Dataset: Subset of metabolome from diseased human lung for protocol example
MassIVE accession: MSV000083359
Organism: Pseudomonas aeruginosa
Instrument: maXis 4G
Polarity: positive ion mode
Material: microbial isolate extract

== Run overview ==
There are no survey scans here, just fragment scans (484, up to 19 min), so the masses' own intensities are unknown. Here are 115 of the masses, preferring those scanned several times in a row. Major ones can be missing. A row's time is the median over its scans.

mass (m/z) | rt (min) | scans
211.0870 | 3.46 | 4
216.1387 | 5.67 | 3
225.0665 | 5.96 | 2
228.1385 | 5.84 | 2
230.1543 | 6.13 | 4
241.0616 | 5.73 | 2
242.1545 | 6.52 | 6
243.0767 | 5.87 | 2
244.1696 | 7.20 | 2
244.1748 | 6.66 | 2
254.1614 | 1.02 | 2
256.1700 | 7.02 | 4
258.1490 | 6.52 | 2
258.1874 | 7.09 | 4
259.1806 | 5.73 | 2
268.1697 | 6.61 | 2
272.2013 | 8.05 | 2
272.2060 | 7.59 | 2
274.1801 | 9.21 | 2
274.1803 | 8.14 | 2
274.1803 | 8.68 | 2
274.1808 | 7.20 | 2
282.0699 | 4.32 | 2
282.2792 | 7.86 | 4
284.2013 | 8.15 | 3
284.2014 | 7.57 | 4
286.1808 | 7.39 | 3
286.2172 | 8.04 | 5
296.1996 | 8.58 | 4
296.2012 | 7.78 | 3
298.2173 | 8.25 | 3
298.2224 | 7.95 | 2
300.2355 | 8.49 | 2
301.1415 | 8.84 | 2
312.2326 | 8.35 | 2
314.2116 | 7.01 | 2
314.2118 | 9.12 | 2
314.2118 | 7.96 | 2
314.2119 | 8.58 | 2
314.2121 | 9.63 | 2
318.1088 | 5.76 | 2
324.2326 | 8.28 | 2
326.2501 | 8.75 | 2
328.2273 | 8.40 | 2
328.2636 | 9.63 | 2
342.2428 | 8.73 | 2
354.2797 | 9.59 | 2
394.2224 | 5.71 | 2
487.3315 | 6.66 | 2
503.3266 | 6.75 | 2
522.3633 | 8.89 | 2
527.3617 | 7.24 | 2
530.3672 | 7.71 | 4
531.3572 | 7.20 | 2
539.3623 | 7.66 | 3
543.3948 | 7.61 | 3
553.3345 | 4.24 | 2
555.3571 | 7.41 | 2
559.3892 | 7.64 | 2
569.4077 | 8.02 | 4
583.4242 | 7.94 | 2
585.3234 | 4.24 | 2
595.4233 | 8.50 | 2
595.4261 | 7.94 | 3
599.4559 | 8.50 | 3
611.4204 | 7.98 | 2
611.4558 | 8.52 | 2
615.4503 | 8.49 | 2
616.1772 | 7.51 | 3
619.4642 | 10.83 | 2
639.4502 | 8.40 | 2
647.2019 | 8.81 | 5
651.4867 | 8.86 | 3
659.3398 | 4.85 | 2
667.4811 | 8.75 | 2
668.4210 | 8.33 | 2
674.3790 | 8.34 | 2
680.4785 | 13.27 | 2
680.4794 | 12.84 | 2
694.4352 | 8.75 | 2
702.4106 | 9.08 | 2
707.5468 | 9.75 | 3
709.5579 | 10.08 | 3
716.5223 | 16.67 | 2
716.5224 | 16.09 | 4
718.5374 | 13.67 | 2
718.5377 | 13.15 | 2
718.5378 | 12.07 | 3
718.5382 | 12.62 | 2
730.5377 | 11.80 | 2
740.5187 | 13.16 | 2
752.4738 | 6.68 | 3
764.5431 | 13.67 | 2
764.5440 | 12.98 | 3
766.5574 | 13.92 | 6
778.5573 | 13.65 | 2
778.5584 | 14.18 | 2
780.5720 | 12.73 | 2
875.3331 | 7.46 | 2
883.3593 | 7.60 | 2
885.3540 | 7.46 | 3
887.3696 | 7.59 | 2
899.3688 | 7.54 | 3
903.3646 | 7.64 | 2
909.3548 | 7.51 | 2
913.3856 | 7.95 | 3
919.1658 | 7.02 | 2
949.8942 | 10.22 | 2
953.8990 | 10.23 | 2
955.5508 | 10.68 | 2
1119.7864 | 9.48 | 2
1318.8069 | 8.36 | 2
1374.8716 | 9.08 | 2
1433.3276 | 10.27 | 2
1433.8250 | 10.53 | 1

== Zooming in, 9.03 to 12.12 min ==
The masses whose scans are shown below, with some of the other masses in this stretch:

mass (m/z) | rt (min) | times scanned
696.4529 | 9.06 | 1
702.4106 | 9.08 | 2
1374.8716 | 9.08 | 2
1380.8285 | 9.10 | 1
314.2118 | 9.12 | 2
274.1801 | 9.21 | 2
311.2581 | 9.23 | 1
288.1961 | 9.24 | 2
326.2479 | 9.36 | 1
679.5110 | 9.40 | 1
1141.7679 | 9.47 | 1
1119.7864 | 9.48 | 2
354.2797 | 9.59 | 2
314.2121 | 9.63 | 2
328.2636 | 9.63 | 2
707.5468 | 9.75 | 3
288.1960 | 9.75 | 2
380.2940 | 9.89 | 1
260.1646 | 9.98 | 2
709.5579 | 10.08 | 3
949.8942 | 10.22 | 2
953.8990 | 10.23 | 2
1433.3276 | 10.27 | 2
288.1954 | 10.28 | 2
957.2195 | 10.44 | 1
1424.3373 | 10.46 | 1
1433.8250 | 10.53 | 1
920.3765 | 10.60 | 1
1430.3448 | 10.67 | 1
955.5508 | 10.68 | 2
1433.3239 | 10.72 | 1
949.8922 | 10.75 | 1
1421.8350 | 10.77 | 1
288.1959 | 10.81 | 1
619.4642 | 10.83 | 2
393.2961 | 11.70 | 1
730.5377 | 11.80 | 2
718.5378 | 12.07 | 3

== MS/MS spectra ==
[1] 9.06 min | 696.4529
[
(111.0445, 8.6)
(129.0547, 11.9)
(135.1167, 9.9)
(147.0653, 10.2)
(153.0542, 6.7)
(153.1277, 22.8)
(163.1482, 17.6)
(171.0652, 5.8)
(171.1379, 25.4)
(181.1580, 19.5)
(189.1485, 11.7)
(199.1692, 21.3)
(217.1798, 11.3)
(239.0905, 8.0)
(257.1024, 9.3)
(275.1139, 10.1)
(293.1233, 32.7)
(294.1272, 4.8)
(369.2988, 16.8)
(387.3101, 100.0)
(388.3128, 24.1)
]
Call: Assigned ions: 387.3101 C22H43O5+, 293.1233 C12H21O8+, 171.1379 C10H19O2+. [M+NH4]+ of C34H62O13; a weak lead is CCCCCCCCCC(CC(=O)OC(CCCCCCC)CC(=O)O)OC1OC(C)C(O)C(O)C1OC1OC(C)C(O)C(O)C1O or something close to it. Class: Fatty Acyls.
Candidates for C34H62O13 [M+NH4]+, with the chance of each: CCCCCCCCCC(CC(=O)OC(CCCCCCC)CC(=O)O)OC1OC(C)C(O)C(O)C1OC1OC(C)C(O)C(O)C1O: 0.06; CCCCCCCCCC(CC(=O)O)OC(=O)CC(CCCCCCC)OC1OC(C)C(O)C(O)C1OC1OC(C)C(O)C(O)C1O: 0.06; not listed: 0.88

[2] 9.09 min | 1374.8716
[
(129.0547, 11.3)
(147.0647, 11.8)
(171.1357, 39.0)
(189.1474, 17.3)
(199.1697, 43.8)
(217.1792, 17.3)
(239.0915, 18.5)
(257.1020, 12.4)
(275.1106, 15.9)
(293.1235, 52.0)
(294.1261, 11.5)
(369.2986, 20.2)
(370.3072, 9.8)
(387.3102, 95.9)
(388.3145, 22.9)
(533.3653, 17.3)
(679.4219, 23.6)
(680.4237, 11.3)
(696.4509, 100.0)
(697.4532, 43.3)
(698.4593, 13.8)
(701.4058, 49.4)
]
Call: Elutes with scan 1, and the two masses fit one molecule, C34H62O13, as [M+NH4]+ there and [2M+NH4]+ here. So this ion is probably C68H128NO26+.

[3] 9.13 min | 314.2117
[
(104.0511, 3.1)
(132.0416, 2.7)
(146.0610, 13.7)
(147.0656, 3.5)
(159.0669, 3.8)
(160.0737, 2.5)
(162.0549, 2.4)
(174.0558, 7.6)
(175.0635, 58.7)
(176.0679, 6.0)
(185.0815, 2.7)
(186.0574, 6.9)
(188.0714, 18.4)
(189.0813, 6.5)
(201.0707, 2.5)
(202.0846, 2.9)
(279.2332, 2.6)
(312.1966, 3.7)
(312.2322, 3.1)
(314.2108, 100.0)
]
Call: Ion C20H28NO2+, likely [M+H]+ of C20H27NO2; structure open. A better scan would help confirm this.
Candidates for C20H27NO2 [M+H]+, with the chance of each: 1-hydroxy-2-[(Z)-undec-4-enyl]quinolin-4-one, CCCCCCC=CCCCc1cc(=O)c2ccccc2n1O: 0.22; 1-methoxy-3-methyl-2-[(E)-non-2-enyl]quinolin-4-one, CCCCCCC=CCc1c(C)c(=O)c2ccccc2n1OC: 0.03; not listed: 0.75

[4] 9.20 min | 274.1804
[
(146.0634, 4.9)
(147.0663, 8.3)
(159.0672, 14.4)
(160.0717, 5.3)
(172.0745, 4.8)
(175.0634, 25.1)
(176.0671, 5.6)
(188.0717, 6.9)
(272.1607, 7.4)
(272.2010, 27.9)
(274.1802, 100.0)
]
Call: Ion formula probably C17H24NO2+. This spectrum alone may not be enough to confirm it.

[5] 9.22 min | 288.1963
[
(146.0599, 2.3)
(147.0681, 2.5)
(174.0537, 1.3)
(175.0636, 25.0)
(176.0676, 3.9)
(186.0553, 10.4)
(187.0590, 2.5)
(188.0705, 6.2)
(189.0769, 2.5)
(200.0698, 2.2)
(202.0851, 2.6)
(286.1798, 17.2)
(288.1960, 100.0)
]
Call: The ion is C18H26NO2+.

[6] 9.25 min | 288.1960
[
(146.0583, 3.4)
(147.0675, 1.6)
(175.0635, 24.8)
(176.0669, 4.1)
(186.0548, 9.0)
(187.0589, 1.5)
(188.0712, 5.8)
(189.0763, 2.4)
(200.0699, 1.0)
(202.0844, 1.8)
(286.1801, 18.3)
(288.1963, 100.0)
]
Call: The ion is C18H26NO2+.

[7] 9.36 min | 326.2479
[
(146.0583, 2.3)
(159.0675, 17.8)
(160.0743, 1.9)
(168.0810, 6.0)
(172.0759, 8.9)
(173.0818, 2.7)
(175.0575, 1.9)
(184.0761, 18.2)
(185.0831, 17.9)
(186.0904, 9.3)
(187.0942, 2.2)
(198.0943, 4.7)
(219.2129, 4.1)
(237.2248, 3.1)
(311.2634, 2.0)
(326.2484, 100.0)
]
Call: Tentative formulas, best first: C22H32NO+, score 0.84. The first would be C22H31NO as [M+H]+. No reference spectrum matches.

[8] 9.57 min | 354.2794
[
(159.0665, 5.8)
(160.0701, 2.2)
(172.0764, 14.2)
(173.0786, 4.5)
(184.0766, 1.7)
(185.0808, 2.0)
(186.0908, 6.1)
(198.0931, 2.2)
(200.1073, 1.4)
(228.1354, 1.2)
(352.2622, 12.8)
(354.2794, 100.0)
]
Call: Ion C24H36NO+, likely [M+H]+ of C24H35NO; structure open.

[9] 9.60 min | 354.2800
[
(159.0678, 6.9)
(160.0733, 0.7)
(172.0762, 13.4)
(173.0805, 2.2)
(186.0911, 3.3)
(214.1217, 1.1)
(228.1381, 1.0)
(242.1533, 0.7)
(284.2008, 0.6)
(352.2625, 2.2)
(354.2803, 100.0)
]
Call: Fragment formulas: 228.1381 C15H18NO+, 214.1217 C14H16NO+, 186.0911 C12H12NO+, 172.0762 C11H10NO+. The ion is C24H36NO+. Class: Quinolines and derivatives.

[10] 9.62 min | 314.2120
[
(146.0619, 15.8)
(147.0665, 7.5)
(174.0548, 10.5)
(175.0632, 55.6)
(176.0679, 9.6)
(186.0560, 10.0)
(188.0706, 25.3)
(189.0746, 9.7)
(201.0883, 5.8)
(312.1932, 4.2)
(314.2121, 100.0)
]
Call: Assigned product ions: 188.0706 C11H10NO2+, 174.0548 C10H8NO2+. Ion C20H28NO2+, likely [M+H]+ of C20H27NO2; structure open. Class: Quinolines and derivatives.
Candidates for C20H27NO2 [M+H]+, with the chance of each: 1-hydroxy-2-[(Z)-undec-4-enyl]quinolin-4-one, CCCCCCC=CCCCc1cc(=O)c2ccccc2n1O: 0.22; CCCCCCC=CCCCc1[nH]c2ccccc2c(=O)c1O (in silico): 0.03; not listed: 0.75

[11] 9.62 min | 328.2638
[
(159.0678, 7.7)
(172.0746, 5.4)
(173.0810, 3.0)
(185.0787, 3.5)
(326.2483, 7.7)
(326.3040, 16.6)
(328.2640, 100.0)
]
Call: Ion C22H34NO+, likely [M+H]+ of C22H33NO; structure open.

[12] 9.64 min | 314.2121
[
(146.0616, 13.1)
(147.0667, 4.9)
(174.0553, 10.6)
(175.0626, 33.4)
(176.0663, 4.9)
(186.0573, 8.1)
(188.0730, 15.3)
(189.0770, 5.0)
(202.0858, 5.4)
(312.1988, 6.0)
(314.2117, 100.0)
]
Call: The ion is C20H28NO2+. A better scan would help confirm this.

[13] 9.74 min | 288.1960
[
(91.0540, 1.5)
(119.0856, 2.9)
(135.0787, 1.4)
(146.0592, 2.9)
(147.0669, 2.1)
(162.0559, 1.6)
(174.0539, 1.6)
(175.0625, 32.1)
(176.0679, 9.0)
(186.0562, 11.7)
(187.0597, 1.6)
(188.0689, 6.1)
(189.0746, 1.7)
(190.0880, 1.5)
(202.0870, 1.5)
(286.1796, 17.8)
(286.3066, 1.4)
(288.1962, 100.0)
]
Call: The ion is C18H26NO2+.

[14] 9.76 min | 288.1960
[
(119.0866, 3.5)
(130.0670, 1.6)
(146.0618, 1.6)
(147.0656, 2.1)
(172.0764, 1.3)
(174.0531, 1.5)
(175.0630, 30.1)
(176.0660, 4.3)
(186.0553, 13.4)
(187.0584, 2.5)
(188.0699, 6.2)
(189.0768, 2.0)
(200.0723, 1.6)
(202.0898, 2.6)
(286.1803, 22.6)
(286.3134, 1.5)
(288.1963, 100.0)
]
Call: The ion is C18H26NO2+.

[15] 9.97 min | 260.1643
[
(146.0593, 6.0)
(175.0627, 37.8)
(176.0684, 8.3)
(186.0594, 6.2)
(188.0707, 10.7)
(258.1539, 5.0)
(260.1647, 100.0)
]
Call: Tentative formulas, best first: C16H22NO2+, score 0.59. The first would be C16H21NO2 as [M+H]+. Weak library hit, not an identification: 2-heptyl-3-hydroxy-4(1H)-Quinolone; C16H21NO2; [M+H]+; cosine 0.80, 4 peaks.

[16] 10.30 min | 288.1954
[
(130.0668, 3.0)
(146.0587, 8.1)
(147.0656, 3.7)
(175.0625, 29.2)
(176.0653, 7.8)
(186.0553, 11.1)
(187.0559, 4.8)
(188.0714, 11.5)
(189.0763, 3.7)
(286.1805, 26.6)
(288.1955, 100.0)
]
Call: The ion is C18H26NO2+.

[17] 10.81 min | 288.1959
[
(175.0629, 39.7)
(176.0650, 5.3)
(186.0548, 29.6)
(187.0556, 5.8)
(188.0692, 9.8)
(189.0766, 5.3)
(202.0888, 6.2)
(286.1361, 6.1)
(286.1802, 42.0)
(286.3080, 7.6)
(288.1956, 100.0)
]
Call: Ion formula probably C18H26NO2+. This spectrum alone may not be enough to confirm it.

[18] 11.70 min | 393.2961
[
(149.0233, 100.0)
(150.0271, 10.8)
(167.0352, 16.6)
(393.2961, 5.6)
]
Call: Ion C22H42NaO4+, likely [M+Na]+ of C22H42O4; structure open.

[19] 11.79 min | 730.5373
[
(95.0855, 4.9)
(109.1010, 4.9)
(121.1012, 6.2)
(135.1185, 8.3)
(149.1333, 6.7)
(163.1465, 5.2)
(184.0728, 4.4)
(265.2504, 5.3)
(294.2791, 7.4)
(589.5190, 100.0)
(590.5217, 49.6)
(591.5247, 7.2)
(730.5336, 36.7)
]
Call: Level 3: PE 35:2 | C40H76NO8P | [M+H]+.

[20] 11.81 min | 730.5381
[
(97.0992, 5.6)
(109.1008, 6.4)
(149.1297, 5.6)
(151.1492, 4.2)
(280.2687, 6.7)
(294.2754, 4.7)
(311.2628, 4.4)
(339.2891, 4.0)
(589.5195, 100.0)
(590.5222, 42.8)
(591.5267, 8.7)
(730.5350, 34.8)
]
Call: Level 3: PE 35:2 | C40H76NO8P | [M+H]+. Only the total of carbons and double bonds is known.

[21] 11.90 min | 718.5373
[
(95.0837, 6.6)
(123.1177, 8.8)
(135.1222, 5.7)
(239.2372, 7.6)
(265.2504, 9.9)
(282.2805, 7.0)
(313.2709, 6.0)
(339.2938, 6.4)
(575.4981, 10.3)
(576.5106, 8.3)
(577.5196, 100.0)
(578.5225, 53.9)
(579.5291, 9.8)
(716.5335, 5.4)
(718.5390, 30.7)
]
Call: Fragments: 577.5196 C37H69O4+, 576.5106 C33H71NO4P+, 123.1177 C9H15+. Fragments are those of a phosphatidylethanolamine. Mass fits PE 34:1, C39H76NO8P, as [M+H]+. Sum composition; the individual chains are not resolved.

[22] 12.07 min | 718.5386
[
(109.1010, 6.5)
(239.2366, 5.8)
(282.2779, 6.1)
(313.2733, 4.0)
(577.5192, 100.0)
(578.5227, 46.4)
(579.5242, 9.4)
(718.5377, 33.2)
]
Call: Level 3: PE 34:1 | C39H76NO8P | [M+H]+. Only the total of carbons and double bonds is known.

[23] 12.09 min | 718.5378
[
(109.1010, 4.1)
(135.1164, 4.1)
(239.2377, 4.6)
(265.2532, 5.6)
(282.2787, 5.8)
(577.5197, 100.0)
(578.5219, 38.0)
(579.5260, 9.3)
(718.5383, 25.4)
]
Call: phosphatidylethanolamine; PE 34:1; C39H76NO8P; [M+H]+. Only the total of carbons and double bonds is known.

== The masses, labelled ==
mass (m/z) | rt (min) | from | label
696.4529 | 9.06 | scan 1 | tentatively CCCCCCCCCC(CC(=O)OC(CCCCCCC)CC(=O)O)OC1OC(C)C(O)C(O)C1OC1OC(C)C(O)C(O)C1O or an isomer, C34H62O13 [M+NH4]+
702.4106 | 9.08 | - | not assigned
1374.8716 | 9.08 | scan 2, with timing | probably [2M+NH4]+ of the molecule that gives 696.4529 (C34H62O13)
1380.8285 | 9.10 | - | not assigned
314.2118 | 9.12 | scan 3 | probably C20H27NO2 [M+H]+
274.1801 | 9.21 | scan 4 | tentatively C17H24NO2+
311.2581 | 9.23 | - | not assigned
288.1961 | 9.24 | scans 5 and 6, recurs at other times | probably C18H26NO2+ (perhaps background, or a peak's tail)
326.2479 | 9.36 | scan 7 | not assigned
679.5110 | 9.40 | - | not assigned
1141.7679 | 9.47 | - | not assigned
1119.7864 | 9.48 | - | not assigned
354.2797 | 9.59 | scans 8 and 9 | probably C24H35NO [M+H]+
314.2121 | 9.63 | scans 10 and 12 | probably C20H27NO2 [M+H]+
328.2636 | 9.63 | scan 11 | probably C22H33NO [M+H]+
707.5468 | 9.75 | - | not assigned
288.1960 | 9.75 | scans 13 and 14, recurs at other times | probably C18H26NO2+ (perhaps background, or a peak's tail)
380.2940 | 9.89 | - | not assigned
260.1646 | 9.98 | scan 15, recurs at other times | not assigned (perhaps background, or a peak's tail)
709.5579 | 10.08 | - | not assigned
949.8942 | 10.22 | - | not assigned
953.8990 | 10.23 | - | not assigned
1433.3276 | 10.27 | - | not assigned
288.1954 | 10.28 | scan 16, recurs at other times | probably C18H26NO2+ (perhaps background, or a peak's tail)
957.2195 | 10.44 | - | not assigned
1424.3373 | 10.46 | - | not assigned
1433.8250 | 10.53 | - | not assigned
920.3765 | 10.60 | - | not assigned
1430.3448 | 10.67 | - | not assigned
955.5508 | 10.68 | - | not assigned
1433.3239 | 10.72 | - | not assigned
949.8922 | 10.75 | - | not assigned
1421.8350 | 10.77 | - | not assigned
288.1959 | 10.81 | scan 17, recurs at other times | tentatively C18H26NO2+ (perhaps background, or a peak's tail)
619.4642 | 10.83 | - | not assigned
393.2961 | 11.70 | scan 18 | probably C22H42O4 [M+Na]+
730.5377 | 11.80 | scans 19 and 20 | PE 35:2, C40H76NO8P [M+H]+
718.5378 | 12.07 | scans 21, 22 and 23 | PE 34:1, C39H76NO8P [M+H]+

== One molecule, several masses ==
- At 9.06 min, 2 masses probably come from one molecule, tentatively CCCCCCCCCC(CC(=O)OC(CCCCCCC)CC(=O)O)OC1OC(C)C(O)C(O)C1OC1OC(C)C(O)C(O)C1O or an isomer (C34H62O13): 696.4529 [M+NH4]+ and 1374.8716 [2M+NH4]+.